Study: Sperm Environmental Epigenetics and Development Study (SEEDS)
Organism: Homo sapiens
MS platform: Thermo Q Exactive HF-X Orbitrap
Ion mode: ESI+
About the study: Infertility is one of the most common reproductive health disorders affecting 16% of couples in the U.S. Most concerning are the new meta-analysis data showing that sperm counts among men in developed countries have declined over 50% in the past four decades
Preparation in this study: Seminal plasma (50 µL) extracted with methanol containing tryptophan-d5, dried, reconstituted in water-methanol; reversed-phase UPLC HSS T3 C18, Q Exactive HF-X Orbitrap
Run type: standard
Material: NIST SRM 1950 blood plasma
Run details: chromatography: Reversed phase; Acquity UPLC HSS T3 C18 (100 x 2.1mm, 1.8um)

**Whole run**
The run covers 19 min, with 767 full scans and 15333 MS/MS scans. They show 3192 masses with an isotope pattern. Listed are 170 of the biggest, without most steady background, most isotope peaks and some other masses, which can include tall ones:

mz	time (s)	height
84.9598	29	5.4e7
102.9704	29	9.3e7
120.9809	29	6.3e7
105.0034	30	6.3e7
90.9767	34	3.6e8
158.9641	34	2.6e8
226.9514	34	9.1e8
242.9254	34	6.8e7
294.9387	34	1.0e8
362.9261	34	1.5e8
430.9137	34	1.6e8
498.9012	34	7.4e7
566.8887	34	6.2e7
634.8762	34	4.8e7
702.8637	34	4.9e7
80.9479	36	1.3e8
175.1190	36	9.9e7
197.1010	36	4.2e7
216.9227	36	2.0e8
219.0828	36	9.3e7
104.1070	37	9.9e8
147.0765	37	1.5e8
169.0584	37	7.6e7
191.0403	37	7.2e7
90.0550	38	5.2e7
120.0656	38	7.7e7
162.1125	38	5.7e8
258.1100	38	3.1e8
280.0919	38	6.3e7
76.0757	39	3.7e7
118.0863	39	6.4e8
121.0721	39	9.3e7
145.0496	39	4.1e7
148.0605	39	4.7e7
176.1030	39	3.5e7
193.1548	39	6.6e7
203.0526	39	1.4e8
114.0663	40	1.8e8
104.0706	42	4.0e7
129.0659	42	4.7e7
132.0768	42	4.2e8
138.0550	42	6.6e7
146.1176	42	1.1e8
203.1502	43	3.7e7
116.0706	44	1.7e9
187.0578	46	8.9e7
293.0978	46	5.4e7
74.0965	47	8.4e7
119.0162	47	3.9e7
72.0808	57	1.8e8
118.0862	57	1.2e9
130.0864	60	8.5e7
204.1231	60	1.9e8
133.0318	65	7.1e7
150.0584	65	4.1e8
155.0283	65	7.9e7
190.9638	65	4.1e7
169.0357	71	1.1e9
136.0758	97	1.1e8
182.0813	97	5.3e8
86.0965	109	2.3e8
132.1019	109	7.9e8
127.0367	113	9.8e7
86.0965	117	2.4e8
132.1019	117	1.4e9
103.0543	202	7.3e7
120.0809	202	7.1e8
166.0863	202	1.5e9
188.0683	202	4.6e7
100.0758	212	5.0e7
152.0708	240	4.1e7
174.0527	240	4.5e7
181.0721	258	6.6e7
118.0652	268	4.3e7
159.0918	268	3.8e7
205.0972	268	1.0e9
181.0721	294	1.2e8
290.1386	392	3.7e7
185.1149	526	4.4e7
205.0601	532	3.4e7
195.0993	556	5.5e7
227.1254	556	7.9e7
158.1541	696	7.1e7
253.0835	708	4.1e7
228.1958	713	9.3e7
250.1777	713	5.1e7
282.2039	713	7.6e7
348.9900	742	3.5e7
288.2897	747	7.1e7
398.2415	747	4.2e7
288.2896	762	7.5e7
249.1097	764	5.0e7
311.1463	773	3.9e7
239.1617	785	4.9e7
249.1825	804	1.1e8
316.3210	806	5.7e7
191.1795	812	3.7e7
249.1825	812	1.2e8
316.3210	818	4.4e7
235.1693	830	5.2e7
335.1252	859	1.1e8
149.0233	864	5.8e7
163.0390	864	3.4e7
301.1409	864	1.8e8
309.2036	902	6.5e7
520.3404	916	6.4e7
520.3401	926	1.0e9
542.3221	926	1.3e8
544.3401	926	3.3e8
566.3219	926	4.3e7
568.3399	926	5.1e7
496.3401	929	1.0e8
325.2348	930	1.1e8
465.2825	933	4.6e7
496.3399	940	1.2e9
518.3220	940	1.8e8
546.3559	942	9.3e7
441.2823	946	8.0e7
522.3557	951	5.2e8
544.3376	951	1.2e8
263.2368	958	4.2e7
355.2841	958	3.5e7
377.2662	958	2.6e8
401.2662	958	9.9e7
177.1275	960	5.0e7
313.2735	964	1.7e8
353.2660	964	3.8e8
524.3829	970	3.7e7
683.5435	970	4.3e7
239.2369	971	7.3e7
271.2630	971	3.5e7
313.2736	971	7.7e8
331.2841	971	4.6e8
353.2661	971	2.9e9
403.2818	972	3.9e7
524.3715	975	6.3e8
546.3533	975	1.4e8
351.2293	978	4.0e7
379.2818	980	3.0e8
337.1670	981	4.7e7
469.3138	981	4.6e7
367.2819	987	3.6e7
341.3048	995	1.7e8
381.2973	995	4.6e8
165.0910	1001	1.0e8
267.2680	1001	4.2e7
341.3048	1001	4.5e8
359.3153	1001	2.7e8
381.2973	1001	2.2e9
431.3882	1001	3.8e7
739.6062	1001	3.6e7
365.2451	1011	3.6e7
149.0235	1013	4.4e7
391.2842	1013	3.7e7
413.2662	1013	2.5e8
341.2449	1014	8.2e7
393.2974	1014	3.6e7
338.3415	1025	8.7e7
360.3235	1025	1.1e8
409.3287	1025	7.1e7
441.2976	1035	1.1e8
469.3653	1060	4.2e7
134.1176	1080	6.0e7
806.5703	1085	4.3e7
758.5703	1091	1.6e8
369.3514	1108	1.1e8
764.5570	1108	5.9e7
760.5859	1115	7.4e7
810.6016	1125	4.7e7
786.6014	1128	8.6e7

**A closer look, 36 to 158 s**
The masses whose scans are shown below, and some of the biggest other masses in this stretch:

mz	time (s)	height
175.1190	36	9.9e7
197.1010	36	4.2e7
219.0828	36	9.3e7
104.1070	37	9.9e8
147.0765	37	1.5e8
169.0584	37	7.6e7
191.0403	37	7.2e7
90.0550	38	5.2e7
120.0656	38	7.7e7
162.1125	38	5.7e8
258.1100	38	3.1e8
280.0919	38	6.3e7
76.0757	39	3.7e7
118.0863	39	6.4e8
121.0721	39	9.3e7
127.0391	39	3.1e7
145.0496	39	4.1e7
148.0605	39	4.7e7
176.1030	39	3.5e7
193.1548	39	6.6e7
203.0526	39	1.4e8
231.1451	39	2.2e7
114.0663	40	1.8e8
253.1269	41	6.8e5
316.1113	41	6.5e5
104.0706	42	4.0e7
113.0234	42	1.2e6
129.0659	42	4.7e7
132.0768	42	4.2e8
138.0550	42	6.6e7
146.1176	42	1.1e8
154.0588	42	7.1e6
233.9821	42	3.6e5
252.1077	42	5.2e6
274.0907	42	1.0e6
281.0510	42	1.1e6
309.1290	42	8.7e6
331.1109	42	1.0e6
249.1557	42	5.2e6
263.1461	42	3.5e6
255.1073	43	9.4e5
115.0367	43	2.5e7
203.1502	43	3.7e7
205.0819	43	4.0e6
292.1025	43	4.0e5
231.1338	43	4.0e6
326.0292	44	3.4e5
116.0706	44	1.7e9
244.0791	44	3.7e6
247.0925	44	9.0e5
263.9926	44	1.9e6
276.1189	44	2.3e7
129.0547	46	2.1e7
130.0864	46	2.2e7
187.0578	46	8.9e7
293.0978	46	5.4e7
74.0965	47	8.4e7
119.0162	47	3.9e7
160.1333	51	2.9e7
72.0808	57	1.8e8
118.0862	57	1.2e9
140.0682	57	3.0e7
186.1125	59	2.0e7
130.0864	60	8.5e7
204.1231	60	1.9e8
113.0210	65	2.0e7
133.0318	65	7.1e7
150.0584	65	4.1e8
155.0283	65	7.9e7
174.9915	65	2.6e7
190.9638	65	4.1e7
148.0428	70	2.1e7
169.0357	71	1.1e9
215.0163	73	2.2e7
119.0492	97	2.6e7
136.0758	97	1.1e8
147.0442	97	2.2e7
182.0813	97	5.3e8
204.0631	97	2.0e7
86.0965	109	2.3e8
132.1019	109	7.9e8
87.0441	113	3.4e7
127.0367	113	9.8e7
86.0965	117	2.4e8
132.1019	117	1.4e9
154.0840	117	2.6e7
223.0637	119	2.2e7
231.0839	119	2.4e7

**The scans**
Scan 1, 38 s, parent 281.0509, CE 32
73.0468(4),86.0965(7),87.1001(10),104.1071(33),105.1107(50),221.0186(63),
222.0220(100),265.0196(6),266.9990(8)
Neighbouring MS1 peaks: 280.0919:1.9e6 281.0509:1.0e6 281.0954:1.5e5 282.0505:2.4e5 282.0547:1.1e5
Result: Likely metal adduct ion. Estimated probability 0.51.

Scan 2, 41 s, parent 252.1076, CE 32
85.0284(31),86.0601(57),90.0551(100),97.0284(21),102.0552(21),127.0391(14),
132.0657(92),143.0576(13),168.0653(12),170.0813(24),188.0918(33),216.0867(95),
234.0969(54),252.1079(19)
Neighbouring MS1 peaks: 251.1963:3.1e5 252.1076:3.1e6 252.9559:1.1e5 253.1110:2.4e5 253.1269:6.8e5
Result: C9H18NO7+; most likely C9H17NO7 as [M+H]+. No structure assigned. Estimated probability 0.99.
Peaks:
m/z 252.1079 precursor
m/z 234.0969 C9H16NO6+ (loss of H2O)
m/z 216.0867 C9H14NO5+ (loss of 2 H2O)
m/z 188.0918 C8H14NO4+ (loss of CH2O2 + H2O)
m/z 170.0813 C8H12NO3+
m/z 168.0653 C8H10NO3+
m/z 132.0657 C5H10NO3+ (loss of C4H8O4)
m/z 127.0391 C6H7O3+
m/z 102.0552 C4H8NO2+ (loss of C5H10O5)
m/z 97.0284 C5H5O2+
m/z 90.0551 C3H8NO2+ (loss of C6H10O5)
m/z 86.0601 C4H8NO+ (loss of C5H10O6)
m/z 85.0284 C4H5O2+ (loss of C5H13NO5)
Ranked candidates for C9H17NO7 [M+H]+:
CC(NC(C=O)C(O)C(O)C(O)CO)C(=O)O (0.10)
N-(1-deoxy-fructopyranos-1-yl)-alanine betaine, CC(NCC1(O)OCC(O)C(O)C1O)C(=O)O (0.06)
N-(1-Deoxy-1-fructosyl)alanine, CC(NCC1(O)OC(CO)C(O)C1O)C(=O)O (0.05)
not listed (0.79)

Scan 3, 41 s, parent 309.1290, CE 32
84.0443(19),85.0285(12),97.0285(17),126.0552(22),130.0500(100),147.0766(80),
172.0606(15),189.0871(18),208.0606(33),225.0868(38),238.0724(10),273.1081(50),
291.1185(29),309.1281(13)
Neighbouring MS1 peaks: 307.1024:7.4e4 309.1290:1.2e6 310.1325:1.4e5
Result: C11H21N2O8+; most likely C11H20N2O8 as [M+H]+. No structure assigned. Estimated probability 0.97.
Peaks:
m/z 309.1281 precursor
m/z 291.1185 C11H19N2O7+ (loss of H2O)
m/z 273.1081 C11H17N2O6+ (loss of 2 H2O)
m/z 225.0868 C10H13N2O4+
m/z 208.0606 C10H10NO4+
m/z 189.0871 C7H13N2O4+ (loss of C4H8O4)
m/z 172.0606 C7H10NO4+ (loss of C4H11NO4)
m/z 147.0766 C5H11N2O3+ (loss of C6H10O5)
m/z 130.0500 C5H8NO3+ (loss of C6H13NO5)
m/z 126.0552 C6H8NO2+ (loss of C5H13NO6)
m/z 97.0285 C5H5O2+
m/z 85.0285 C4H5O2+
m/z 84.0443 C4H6NO+
Ranked candidates for C11H20N2O8 [M+H]+:
NC(=O)CCC(NCC1(O)OCC(O)C(O)C1O)C(=O)O (0.12)
NC(=O)CCC(NCC(=O)C(O)C(O)C(O)CO)C(=O)O (0.10)
NC(=O)CCC(NC(C=O)C(O)C(O)C(O)CO)C(=O)O (in silico) (0.09)
NC(=O)CCC(NC1OC(CO)C(O)C(O)C1O)C(=O)O (0.05)
not listed (0.64)

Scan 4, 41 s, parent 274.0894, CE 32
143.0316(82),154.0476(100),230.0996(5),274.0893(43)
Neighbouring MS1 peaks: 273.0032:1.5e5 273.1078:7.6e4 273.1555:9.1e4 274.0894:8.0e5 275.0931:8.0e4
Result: [M+Na]+ of C9H17NO7, probably CC(NC(C=O)C(O)C(O)C(O)CO)C(=O)O. Estimated probability 0.81.
Peaks:
m/z 274.0893 precursor
m/z 230.0996 C8H17NNaO5+ (loss of CO2)
m/z 154.0476 C5H9NNaO3+ (loss of C4H8O4)
m/z 143.0316 C4H8NaO4+ (loss of C5H9NO3)
Ranked candidates for C9H17NO7 [M+Na]+:
CC(NC(C=O)C(O)C(O)C(O)CO)C(=O)O (0.81)
CC(NC1C(O)OC(CO)C(O)C1O)C(=O)O (in silico) (0.03)
not listed (0.16)

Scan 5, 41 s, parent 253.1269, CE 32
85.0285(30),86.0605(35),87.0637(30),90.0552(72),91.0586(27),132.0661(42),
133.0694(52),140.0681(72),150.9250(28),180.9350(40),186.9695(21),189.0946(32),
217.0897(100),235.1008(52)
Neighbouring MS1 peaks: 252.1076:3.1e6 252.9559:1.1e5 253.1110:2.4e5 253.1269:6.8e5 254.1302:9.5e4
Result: Ion formula C9H18N4NaO3+; adduct and structure open. Another ion of the same compound would help confirm this.

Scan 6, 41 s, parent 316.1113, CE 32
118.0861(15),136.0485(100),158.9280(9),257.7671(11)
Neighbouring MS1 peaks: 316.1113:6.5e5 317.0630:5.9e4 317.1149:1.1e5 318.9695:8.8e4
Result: Ion formula C10H19N3NaO7+; adduct and structure open. Another ion of the same compound would help confirm this. Estimated probability 0.93.
Peaks:
m/z 136.0485 C4H7N3NaO+ (loss of C6H12O6)
m/z 118.0861 C5H12NO2+ (loss of C5H7N2NaO5)

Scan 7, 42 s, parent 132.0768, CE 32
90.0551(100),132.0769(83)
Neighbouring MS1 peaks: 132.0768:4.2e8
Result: [M+H]+ of C4H9N3O2, probably Creatine, CN(CC(=O)O)C(=N)N. Estimated probability 0.86.
Peaks:
m/z 132.0769 precursor
m/z 90.0551 C3H8NO2+ (loss of CH2N2)
Ranked candidates for C4H9N3O2 [M+H]+:
Creatine, CN(CC(=O)O)C(=N)N (0.86)
not listed (0.14)

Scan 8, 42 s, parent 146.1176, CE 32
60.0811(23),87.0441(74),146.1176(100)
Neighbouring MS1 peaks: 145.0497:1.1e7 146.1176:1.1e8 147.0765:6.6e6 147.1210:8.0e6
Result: Ion formula C7H16NO2+; adduct and structure open. Estimated probability 1.00.
Peaks:
m/z 146.1176 precursor
m/z 87.0441 C4H7O2+ (loss of C3H9N)
m/z 60.0811 C3H10N+ (loss of C4H6O2)
Ranked candidates for C7H16NO2 [M]+:
Deoxycarnitine, C[N+](C)(C)CCCC(=O)O (0.41)
Acetylcholine, CC(=O)OCC[N+](C)(C)C (0.32)
not listed (0.27)

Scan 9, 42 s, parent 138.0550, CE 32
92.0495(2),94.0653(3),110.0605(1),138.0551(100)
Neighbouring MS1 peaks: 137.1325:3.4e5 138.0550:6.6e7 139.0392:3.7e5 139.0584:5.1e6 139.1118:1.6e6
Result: Ion formula C7H8NO2+; adduct and structure open. Estimated probability 1.00.
Peaks:
m/z 138.0551 precursor
m/z 110.0605 C6H8NO+ (loss of CO)
m/z 94.0653 C6H8N+ (loss of CO2)
m/z 92.0495 C6H6N+ (loss of CH2O2)

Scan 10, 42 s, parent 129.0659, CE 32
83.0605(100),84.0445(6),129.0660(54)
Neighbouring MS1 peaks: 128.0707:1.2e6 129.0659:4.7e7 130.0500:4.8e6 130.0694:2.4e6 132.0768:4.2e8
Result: Ion formula C5H9N2O2+; adduct and structure open. Estimated probability 0.99. Likely class: Carboxylic acids and derivatives.
Peaks:
m/z 129.0660 precursor
m/z 84.0445 C4H6NO+ (loss of CH3NO)
m/z 83.0605 C4H7N2+ (loss of CH2O2)

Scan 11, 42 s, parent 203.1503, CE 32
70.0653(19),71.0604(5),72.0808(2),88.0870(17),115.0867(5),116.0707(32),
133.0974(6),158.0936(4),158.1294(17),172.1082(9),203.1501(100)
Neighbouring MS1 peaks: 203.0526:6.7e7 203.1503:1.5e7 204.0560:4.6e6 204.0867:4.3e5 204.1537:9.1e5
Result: [M+H]+, C8H18N4O2, CN=C(NC)NCCCC(N)C(=O)O, Symmetric dimethylarginine [level 2] Ambiguous: N,N-dimethylarginine (CN(C)C(=N)NCCCC(N)C(=O)O) fits too.
Peaks:
m/z 203.1501 precursor
m/z 172.1082 C7H14N3O2+ (loss of CH5N)
m/z 158.1294 C7H16N3O+ (loss of CH3NO)
m/z 133.0974 C5H13N2O2+ (loss of C3H6N2)
m/z 116.0707 C5H10NO2+ (loss of C3H9N3)
m/z 115.0867 C5H11N2O+ (loss of C3H8N2O)
m/z 88.0870 C3H10N3+ (loss of C5H9NO2)
m/z 72.0808 C4H10N+ (loss of C4H9N3O2)
m/z 71.0604 C3H7N2+ (loss of C5H12N2O2)
m/z 70.0653 C4H8N+ (loss of C4H11N3O2)

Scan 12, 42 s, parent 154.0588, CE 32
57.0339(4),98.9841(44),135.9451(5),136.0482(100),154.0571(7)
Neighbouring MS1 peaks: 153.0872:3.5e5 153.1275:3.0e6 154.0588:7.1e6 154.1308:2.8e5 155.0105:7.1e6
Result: Elutes with scan 7, and together they fit one molecule, C4H9N3O2, as [M+H]+ there and [M+Na]+ here. [M+Na]+ of C4H9N3O2, probably Creatine, CN(CC(=O)O)C(=N)N. Another ion of the same compound would help confirm this. Estimated probability 0.80.
Peaks:
m/z 154.0571 precursor
m/z 136.0482 C4H7N3NaO+ (loss of H2O)
m/z 57.0339 C3H5O+ (loss of CH4N3NaO)

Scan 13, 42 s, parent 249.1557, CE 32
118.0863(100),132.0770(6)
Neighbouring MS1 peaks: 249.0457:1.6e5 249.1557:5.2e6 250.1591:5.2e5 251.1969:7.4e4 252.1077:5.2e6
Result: Ion formula C9H21N4O4+; adduct and structure open. Another ion of the same compound would help confirm this. Estimated probability 0.90.
Peaks:
m/z 132.0770 C4H10N3O2+ (loss of C5H11NO2)
m/z 118.0863 C5H12NO2+ (loss of C4H9N3O2)

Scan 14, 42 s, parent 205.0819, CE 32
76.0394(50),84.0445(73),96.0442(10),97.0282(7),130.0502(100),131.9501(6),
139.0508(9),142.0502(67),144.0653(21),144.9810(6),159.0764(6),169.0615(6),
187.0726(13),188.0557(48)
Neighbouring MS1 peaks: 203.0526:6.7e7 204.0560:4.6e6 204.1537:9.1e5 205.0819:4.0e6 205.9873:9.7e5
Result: Mass differences fit NH3 to 188.0557, H2O to 187.0726, C2H5NO2 to 130.0502, C5H7NO3 to 76.0394. Fragments with one fitting formula: 159.0764 C6H11N2O3+, 144.0653 C6H10NO3+, 142.0502 C6H8NO3+, 139.0508 C6H7N2O2+, 130.0502 C5H8NO3+, 97.0282 C5H5O2+, 96.0442 C5H6NO+, 84.0445 C4H6NO+, 76.0394 C2H6NO2+. Commonly read as 84.0445 (glutamate or glutamine fragment), though other structures fit. Formula: undetermined. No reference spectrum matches.

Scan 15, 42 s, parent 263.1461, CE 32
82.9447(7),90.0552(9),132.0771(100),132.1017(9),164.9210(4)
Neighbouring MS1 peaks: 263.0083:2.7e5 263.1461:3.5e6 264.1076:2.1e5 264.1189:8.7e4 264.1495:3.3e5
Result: Ion formula C8H19N6O4+; adduct and structure open. Estimated probability 0.96.
Peaks:
m/z 132.0771 C4H10N3O2+ (loss of C4H9N3O2)
m/z 90.0552 C3H8NO2+ (loss of C5H11N5O2)

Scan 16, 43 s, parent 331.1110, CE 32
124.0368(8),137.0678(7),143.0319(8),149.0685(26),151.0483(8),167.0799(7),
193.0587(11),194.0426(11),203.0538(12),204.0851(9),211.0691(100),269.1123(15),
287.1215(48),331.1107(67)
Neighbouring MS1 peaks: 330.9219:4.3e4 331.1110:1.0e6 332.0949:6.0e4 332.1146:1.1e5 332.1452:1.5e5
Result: Elutes with scan 3, and the two masses fit one molecule, C11H20N2O8, as [M+H]+ there and [M+Na]+ here. The ion is then C11H20N2NaO8+.
Peaks:
m/z 331.1107 precursor
m/z 287.1215 C10H20N2NaO6+ (loss of CO2)
m/z 211.0691 C7H12N2NaO4+ (loss of C4H8O4)
m/z 204.0851 C6H15NNaO5+ (loss of C5H5NO3)
m/z 194.0426 C7H9NNaO4+ (loss of C4H11NO4)
m/z 193.0587 C7H10N2NaO3+ (loss of C4H10O5)
m/z 167.0799 C6H12N2NaO2+ (loss of C5H8O6)
m/z 151.0483 C5H8N2NaO2+ (loss of C6H12O6)
m/z 149.0685 C6H10N2NaO+ (loss of C5H10O7)
m/z 143.0319 C4H8NaO4+ (loss of C7H12N2O4)
m/z 137.0678 C5H10N2NaO+ (loss of C6H10O7)
m/z 124.0368 C4H7NNaO2+
Ranked candidates for C11H20N2O8 [M+Na]+:
NC(=O)CCC(NC(C=O)C(O)C(O)C(O)CO)C(=O)O (in silico) (0.18)
not listed (0.82)

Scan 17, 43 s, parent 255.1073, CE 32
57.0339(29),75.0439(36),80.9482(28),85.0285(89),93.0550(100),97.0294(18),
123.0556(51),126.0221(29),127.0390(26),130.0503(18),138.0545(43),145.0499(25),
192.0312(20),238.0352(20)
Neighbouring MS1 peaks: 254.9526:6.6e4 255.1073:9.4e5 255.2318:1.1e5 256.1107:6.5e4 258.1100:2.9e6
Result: C9H19O8+; most likely C9H18O8 as [M+H]+. No structure assigned. Estimated probability 0.98.
Peaks:
m/z 145.0499 C6H9O4+
m/z 127.0390 C6H7O3+
m/z 97.0294 C5H5O2+
m/z 93.0550 C3H9O3+ (loss of C6H10O5)
m/z 85.0285 C4H5O2+
m/z 75.0439 C3H7O2+ (loss of C6H12O6)
m/z 57.0339 C3H5O+ (loss of C6H14O7)
Ranked candidates for C9H18O8 [M+H]+:
OCC(O)COC1OC(CO)C(O)C(O)C1O (0.47)
2-(alpha-galactosyl)glycerol, OCC(CO)OC1OC(CO)C(O)C(O)C1O (0.23)
6-(2,3-dihydroxypropoxymethyl)oxane-2,3,4,5-tetrol, OCC(O)COCC1OC(O)C(O)C(O)C1O (0.04)
not listed (0.26)

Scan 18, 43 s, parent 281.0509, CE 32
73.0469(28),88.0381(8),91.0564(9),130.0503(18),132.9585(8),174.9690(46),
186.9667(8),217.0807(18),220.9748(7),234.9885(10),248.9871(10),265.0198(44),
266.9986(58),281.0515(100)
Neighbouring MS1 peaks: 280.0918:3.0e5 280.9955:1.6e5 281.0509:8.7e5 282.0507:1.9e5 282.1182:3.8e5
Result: Likely siloxane background ion. Estimated probability 0.95.

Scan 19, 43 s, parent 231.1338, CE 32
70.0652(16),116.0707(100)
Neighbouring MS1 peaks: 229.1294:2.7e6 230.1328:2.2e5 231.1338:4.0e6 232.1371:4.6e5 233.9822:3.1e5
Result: Ion formula C10H19N2O4+; adduct and structure open. Estimated probability 1.00.
Peaks:
m/z 116.0707 C5H10NO2+ (loss of C5H9NO2)
m/z 70.0652 C4H8N+ (loss of C6H11NO4)

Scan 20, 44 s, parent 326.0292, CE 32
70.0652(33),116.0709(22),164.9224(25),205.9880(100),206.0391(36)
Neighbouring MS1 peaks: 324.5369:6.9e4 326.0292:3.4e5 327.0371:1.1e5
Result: Fragments with one fitting formula: 116.0709 C5H10NO2+, 70.0652 C4H8N+. Commonly read as 70.0652 (proline immonium), though other structures fit. Formula: undetermined. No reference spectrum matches.

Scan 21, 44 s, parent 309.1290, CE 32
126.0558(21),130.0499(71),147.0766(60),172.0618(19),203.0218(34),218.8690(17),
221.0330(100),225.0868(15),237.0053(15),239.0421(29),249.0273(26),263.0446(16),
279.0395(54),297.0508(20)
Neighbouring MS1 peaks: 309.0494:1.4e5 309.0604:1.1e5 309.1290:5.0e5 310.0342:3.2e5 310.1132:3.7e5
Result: Best ion formula, uncertain: C11H21N2O8+. This scan alone may not settle the call. Some main peaks are unassigned, so the spectrum may be mixed.

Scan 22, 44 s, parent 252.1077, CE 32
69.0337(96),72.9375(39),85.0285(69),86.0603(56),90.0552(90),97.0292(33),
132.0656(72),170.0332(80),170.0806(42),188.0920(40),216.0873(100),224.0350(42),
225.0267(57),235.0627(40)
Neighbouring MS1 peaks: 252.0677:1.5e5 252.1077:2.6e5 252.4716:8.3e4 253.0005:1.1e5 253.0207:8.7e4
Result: C9H18NO7+; most likely C9H17NO7 as [M+H]+. No structure assigned. Estimated probability 0.87.
Peaks:
m/z 216.0873 C9H14NO5+ (loss of 2 H2O)
m/z 188.0920 C8H14NO4+ (loss of CH2O2 + H2O)
m/z 170.0806 C8H12NO3+
m/z 132.0656 C5H10NO3+ (loss of C4H8O4)
m/z 97.0292 C5H5O2+
m/z 90.0552 C3H8NO2+ (loss of C6H10O5)
m/z 86.0603 C4H8NO+ (loss of C5H10O6)
m/z 85.0285 C4H5O2+ (loss of C5H13NO5)
m/z 69.0337 C4H5O+ (loss of C5H13NO6)
Ranked candidates for C9H17NO7 [M+H]+:
CC(NC(C=O)C(O)C(O)C(O)CO)C(=O)O (0.19)
N-(1-deoxy-fructopyranos-1-yl)-alanine betaine, CC(NCC1(O)OCC(O)C(O)C1O)C(=O)O (0.05)
not listed (0.76)

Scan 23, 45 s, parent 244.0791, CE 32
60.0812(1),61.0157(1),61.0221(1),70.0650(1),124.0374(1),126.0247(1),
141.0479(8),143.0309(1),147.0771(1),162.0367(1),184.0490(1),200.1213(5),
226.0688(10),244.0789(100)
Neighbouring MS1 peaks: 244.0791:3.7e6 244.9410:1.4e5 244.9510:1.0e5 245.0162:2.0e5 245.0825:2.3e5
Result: C8H15NNaO6+; most likely C8H15NO6 as [M+Na]+. No structure assigned. Estimated probability 0.99. Likely class: Organooxygen compounds.
Peaks:
m/z 244.0789 precursor
m/z 226.0688 C8H13NNaO5+ (loss of H2O)
m/z 162.0367 C3H9NNaO5+ (loss of C5H6O)
m/z 143.0309 C4H8NaO4+ (loss of C4H7NO2)
m/z 124.0374 C4H7NNaO2+ (loss of C4H8O4)
m/z 70.0650 C4H8N+ (loss of C4H7NaO6)
m/z 60.0812 C3H10N+ (loss of C5H5NaO6)
Ranked candidates for C8H15NO6 [M+Na]+:
N-Acetyl-D-Mannosamine, CC(=O)NC(C=O)C(O)C(O)C(O)CO (0.24)
N-acetylglucosamine, CC(=O)NC1C(O)OC(CO)C(O)C1O (0.08)
CN(C=O)C1C(O)OC(CO)C(O)C1O (0.04)
not listed (0.64)

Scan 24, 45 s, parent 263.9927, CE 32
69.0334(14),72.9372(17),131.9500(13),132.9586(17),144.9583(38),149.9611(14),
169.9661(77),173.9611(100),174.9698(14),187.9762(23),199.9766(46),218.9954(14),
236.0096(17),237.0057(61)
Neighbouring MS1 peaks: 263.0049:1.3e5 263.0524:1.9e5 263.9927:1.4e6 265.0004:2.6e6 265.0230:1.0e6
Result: Likely inorganic or metal-containing ion. Estimated probability 0.80.

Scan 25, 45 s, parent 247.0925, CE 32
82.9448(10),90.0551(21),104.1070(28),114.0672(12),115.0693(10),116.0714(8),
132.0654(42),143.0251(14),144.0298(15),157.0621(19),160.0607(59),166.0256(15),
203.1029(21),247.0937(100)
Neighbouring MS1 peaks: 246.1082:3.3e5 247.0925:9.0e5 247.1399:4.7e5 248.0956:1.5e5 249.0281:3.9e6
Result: Best ion formula, uncertain: C9H15N2O6+. Estimated probability 0.64.
Peaks:
m/z 247.0937 precursor
m/z 203.1029 C8H15N2O4+ (loss of CO2)
m/z 166.0256 C8H6O4+•
m/z 160.0607 C6H10NO4+ (loss of C3H5NO2)
m/z 144.0298 C5H6NO4+ (loss of C4H9NO2)
m/z 132.0654 C5H10NO3+ (loss of C4H5NO3)
m/z 116.0714 C5H10NO2+ (loss of C4H5NO4)
m/z 90.0551 C3H8NO2+ (loss of C6H7NO4)
Ranked candidates for C9H16N2O7 [M+H-H2O]+:
O=C(O)CN(CO)CCN(CC(=O)O)CC(=O)O (0.11)
not listed (0.89)

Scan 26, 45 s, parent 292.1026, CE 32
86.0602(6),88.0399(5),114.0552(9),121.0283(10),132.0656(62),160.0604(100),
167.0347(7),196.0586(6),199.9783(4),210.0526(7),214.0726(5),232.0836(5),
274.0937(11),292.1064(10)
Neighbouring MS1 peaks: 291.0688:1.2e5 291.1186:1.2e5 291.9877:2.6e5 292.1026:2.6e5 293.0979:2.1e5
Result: Ion formula C11H18NO8+; adduct and structure open. Estimated probability 0.99.
Peaks:
m/z 292.1064 precursor
m/z 167.0347 C8H7O4+
m/z 160.0604 C6H10NO4+ (loss of C5H8O4)
m/z 132.0656 C5H10NO3+ (loss of C6H8O5)
m/z 121.0283 C7H5O2+
m/z 114.0552 C5H8NO2+ (loss of C6H10O6)
m/z 88.0399 C3H6NO2+
m/z 86.0602 C4H8NO+

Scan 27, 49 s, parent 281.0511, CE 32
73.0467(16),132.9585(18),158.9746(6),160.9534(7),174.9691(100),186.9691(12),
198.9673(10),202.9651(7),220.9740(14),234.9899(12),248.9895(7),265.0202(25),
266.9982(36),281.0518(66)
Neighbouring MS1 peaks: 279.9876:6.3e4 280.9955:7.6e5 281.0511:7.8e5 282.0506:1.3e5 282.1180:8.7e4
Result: Likely siloxane background ion. Estimated probability 0.95. The spectrum may be mixed.

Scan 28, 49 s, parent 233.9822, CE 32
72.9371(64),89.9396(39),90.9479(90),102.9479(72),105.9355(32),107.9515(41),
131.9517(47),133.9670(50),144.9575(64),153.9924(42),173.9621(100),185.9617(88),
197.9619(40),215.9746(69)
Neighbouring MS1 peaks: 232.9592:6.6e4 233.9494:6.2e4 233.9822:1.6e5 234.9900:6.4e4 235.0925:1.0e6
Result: Likely inorganic or metal-containing ion. Estimated probability 0.80.

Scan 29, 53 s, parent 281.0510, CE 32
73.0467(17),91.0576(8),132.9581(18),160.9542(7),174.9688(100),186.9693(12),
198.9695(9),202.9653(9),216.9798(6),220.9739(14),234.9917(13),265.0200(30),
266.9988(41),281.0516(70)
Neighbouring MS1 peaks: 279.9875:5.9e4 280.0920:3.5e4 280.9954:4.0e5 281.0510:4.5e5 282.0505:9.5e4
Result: Likely siloxane background ion. Estimated probability 0.95.

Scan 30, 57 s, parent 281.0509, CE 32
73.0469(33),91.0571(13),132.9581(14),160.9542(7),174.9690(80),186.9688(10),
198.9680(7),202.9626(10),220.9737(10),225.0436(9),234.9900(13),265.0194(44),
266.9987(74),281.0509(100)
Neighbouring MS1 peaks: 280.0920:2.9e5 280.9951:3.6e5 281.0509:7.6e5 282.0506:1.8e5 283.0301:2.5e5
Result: Likely siloxane background ion. This scan alone may not settle the call. Estimated probability 0.93.

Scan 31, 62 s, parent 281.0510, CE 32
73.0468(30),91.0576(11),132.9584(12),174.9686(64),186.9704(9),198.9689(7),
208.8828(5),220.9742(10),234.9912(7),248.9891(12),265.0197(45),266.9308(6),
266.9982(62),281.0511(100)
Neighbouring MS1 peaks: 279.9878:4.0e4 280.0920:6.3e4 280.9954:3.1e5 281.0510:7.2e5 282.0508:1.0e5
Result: Likely siloxane background ion. Estimated probability 0.95.

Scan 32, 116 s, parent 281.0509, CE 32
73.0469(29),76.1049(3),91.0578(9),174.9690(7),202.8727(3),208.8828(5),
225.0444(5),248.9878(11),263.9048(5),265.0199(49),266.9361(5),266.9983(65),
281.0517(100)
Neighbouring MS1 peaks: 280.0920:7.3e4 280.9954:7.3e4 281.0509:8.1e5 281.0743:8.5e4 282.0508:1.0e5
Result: Likely siloxane background ion. Estimated probability 0.95.

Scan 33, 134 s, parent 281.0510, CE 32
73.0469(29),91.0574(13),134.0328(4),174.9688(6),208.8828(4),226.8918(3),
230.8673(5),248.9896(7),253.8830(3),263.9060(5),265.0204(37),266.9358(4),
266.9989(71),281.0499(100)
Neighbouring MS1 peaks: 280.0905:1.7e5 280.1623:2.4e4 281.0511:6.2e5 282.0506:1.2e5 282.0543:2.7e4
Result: Likely siloxane background ion. Estimated probability 0.95.

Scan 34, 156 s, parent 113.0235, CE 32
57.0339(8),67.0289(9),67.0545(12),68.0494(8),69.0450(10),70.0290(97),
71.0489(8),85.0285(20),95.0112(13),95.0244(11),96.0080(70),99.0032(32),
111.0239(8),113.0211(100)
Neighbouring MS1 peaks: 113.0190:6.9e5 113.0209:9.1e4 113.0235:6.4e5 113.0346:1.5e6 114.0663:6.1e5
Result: Best ion formula, uncertain: C5H5O3+. The spectrum may be mixed.

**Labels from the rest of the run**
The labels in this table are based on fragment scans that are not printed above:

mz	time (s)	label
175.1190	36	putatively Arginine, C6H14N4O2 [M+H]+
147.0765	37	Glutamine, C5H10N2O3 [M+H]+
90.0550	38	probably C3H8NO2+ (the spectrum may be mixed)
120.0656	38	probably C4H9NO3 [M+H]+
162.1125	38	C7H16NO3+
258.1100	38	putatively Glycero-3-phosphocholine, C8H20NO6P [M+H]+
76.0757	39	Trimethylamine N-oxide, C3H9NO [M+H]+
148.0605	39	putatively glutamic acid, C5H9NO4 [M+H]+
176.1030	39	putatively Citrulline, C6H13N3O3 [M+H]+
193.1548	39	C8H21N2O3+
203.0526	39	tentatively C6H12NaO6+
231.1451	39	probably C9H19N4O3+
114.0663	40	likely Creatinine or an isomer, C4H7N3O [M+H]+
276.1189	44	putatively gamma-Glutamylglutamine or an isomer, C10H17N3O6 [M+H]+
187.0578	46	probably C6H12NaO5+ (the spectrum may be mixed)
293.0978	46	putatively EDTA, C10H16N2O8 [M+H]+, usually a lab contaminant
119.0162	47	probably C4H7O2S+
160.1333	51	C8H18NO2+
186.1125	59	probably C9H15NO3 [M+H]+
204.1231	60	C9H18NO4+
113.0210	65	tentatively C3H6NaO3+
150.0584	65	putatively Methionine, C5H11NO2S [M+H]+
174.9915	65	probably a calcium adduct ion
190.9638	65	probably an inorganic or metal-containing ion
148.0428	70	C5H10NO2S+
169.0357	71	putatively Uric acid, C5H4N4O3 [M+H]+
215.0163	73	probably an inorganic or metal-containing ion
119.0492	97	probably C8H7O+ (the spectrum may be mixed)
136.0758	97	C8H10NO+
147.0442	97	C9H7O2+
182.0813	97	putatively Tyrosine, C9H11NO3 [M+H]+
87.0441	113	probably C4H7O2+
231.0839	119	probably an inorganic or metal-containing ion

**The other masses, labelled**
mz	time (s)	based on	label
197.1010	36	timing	probably [M+Na]+ of the molecule that gives 175.1190 (putatively Arginine)
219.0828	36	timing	probably [M+2Na-H]+ of the molecule that gives 175.1190 (putatively Arginine)
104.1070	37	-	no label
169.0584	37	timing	probably [M+Na]+ of the molecule that gives 147.0765 (Glutamine)
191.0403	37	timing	probably [M+2Na-H]+ of the molecule that gives 147.0765 (Glutamine)
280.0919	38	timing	probably [M+Na]+ of the molecule that gives 258.1100 (putatively Glycero-3-phosphocholine)
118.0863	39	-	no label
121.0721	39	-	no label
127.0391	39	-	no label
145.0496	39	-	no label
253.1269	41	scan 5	probably C9H18N4NaO3+
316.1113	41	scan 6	probably C10H19N3NaO7+
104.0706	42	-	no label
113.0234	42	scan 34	tentatively C5H5O3+ (the spectrum may be mixed)
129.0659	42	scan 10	C5H9N2O2+
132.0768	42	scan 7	likely Creatine, C4H9N3O2 [M+H]+
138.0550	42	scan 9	C7H8NO2+
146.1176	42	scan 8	C7H16NO2+
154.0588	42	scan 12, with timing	probably [M+Na]+ of the molecule that gives 132.0768 (likely Creatine)
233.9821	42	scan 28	probably an inorganic or metal-containing ion
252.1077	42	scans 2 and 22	probably C9H17NO7 [M+H]+
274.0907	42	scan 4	likely CC(NC(C=O)C(O)C(O)C(O)CO)C(=O)O, C9H17NO7 [M+Na]+
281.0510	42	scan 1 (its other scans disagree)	probably a metal adduct ion
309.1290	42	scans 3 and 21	probably C11H20N2O8 [M+H]+
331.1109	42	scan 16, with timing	probably [M+Na]+ of the molecule that gives 309.1290 (C11H20N2O8)
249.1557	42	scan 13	probably C9H21N4O4+
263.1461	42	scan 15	C8H19N6O4+
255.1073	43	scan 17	probably C9H18O8 [M+H]+
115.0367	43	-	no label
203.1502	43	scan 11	putatively Symmetric dimethylarginine or an isomer, C8H18N4O2 [M+H]+
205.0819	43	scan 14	no label
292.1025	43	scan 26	C11H18NO8+
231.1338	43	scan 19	C10H19N2O4+
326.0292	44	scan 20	no label
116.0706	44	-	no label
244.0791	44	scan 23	probably C8H15NO6 [M+Na]+
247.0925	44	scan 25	tentatively C9H15N2O6+
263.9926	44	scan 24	probably an inorganic or metal-containing ion
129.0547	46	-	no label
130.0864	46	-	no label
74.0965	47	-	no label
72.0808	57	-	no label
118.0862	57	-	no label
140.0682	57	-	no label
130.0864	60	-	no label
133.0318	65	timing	probably [M+H-NH3]+ of the molecule that gives 150.0584 (putatively Methionine)
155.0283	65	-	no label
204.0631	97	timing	probably [M+Na]+ of the molecule that gives 182.0813 (putatively Tyrosine)
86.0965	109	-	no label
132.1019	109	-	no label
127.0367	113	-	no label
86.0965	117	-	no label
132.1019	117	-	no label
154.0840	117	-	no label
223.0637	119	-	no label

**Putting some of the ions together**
- At 36 s, 3 masses probably come from one molecule, putatively Arginine (C6H14N4O2): 175.1190 [M+H]+, 197.1010 [M+Na]+ and 219.0828 [M+2Na-H]+.
- At 37 s, 3 masses probably come from one molecule, Glutamine (C5H10N2O3): 147.0765 [M+H]+, 169.0584 [M+Na]+ and 191.0403 [M+2Na-H]+.
- At 38 s, 2 masses probably come from one molecule, putatively Glycero-3-phosphocholine (C8H20NO6P): 258.1100 [M+H]+ and 280.0919 [M+Na]+.
- At 42 s, 2 masses probably come from one molecule, likely Creatine (C4H9N3O2): 132.0768 [M+H]+ and 154.0588 [M+Na]+.
- At 42 s, 2 masses probably come from one molecule, C11H20N2O8: 309.1290 [M+H]+ and 331.1109 [M+Na]+.
- At 65 s, 2 masses probably come from one molecule, putatively Methionine (C5H11NO2S): 150.0584 [M+H]+ and 133.0318 [M+H-NH3]+.
- At 97 s, 2 masses probably come from one molecule, putatively Tyrosine (C9H11NO3): 182.0813 [M+H]+ and 204.0631 [M+Na]+.